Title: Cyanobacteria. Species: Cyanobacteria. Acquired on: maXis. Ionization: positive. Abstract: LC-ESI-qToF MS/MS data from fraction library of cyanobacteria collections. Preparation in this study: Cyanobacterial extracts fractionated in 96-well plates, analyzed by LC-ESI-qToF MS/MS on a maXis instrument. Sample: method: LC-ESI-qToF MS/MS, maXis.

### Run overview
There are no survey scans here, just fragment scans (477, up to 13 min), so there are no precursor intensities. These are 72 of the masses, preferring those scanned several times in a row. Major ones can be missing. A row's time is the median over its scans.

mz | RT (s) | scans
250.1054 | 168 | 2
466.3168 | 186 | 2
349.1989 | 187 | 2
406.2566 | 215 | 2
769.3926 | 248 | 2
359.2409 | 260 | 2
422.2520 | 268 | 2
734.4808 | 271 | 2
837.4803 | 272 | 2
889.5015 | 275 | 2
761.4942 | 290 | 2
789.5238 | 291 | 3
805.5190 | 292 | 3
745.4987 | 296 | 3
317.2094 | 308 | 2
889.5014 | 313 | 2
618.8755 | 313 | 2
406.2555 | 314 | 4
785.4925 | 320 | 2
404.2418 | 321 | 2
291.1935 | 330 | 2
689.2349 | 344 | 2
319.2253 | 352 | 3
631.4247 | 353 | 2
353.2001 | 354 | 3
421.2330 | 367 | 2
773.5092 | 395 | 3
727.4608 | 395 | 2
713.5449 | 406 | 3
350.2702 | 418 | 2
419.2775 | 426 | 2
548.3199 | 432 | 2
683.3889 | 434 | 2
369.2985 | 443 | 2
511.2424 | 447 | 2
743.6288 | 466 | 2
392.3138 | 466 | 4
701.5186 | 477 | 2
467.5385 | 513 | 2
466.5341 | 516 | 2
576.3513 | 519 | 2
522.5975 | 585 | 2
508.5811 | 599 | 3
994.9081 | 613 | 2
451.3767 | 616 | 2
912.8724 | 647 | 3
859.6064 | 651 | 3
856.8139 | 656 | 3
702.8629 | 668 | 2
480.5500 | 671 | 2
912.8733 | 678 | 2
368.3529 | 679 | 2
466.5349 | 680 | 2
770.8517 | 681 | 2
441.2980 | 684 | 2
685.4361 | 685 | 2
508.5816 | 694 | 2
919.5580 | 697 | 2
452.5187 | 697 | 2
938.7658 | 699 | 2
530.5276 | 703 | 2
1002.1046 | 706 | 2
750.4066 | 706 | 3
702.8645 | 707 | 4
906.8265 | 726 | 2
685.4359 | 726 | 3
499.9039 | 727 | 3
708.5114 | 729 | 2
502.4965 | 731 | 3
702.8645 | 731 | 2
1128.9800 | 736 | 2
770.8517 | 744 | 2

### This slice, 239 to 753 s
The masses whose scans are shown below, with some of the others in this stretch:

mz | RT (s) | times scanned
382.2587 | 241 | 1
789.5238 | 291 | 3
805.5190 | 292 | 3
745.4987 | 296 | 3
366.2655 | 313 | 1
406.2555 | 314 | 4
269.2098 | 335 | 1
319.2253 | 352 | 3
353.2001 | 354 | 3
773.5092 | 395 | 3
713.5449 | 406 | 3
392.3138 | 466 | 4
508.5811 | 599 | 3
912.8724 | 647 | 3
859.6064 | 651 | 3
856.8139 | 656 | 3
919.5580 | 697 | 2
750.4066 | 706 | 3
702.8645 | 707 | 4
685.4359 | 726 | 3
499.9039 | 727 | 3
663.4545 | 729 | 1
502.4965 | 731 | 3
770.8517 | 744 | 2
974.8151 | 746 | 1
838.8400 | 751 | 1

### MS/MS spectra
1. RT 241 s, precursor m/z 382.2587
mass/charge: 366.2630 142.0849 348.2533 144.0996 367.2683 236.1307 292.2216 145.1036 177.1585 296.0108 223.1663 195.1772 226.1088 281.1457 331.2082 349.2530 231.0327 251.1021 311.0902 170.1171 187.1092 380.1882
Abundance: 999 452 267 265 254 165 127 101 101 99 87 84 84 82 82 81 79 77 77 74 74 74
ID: Ion formula probably C21H36NO5+.

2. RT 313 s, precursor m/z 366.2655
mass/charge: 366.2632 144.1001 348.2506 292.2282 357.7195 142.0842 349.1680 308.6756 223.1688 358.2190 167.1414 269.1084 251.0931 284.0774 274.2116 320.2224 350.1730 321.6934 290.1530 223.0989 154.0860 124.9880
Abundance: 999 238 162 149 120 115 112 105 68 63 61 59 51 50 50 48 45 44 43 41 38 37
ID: Ion formula probably C21H36NO4+.

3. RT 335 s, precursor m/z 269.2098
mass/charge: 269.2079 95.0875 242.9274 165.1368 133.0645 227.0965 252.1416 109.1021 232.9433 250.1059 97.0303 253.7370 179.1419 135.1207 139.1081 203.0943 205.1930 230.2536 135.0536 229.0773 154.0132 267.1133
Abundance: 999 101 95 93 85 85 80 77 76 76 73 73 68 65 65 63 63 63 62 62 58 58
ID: Ion formula probably C16H29O3+. A better scan would help confirm this.

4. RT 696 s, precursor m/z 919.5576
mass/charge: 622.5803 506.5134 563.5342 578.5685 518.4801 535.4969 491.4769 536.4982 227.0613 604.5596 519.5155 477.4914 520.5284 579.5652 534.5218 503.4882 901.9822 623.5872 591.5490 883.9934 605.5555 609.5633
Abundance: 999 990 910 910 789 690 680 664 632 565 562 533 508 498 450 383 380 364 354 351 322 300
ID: Ion formula probably C47H85O13P2+. A better scan would help confirm this.

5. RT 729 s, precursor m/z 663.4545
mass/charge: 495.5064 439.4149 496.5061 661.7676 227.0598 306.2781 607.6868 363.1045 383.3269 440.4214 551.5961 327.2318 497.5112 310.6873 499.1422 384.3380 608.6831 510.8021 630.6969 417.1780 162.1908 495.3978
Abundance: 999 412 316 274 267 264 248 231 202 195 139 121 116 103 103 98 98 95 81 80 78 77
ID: The ion is C42H64O4P+. A better scan would help confirm this.

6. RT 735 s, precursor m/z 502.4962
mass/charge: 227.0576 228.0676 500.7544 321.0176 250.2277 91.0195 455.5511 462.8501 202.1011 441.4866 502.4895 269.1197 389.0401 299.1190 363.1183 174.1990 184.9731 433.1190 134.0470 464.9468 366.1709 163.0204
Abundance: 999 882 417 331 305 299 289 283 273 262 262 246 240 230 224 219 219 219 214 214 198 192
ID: Ion formula probably C32H65NNaO+. This ion alone may not settle the call.

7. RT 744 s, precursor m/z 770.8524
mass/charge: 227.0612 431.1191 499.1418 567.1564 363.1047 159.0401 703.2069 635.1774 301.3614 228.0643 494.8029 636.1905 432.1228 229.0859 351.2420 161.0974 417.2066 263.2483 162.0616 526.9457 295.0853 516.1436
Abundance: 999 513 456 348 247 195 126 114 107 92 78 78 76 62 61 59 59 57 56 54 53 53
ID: Likely salt cluster ion. A better scan would help confirm this.

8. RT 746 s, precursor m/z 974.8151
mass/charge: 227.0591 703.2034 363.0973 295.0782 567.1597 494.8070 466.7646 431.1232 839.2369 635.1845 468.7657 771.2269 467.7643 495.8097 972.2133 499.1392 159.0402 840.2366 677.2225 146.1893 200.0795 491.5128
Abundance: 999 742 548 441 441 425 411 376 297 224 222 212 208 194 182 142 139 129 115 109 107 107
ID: Ion formula probably C63H108NO6+. Some main peaks are unassigned, so the spectrum may be mixed.

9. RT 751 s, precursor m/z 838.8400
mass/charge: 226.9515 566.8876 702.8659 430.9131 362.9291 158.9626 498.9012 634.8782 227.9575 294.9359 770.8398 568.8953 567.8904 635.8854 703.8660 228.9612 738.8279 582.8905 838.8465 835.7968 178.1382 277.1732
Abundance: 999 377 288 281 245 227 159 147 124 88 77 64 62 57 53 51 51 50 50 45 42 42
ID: Likely salt cluster ion.

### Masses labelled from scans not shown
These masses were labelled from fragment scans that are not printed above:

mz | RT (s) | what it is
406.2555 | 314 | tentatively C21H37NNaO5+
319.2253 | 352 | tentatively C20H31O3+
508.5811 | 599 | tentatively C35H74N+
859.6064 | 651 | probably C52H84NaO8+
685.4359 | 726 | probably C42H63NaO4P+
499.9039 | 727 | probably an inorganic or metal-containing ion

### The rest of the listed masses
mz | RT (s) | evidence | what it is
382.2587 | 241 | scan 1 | tentatively C21H36NO5+
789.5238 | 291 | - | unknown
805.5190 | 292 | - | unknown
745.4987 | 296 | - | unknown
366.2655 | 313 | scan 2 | tentatively C21H36NO4+
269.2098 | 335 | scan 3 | tentatively C16H29O3+
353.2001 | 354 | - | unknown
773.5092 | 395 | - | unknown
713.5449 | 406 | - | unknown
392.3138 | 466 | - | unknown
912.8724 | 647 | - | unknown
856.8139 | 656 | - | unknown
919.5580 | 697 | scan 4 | tentatively C47H85O13P2+
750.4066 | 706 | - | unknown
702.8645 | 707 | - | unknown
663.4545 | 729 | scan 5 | probably C42H64O4P+
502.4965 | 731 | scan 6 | tentatively C32H65NNaO+
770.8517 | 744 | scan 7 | probably a salt cluster ion
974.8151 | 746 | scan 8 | tentatively C63H108NO6+ (the spectrum may be mixed)
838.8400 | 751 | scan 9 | probably a salt cluster ion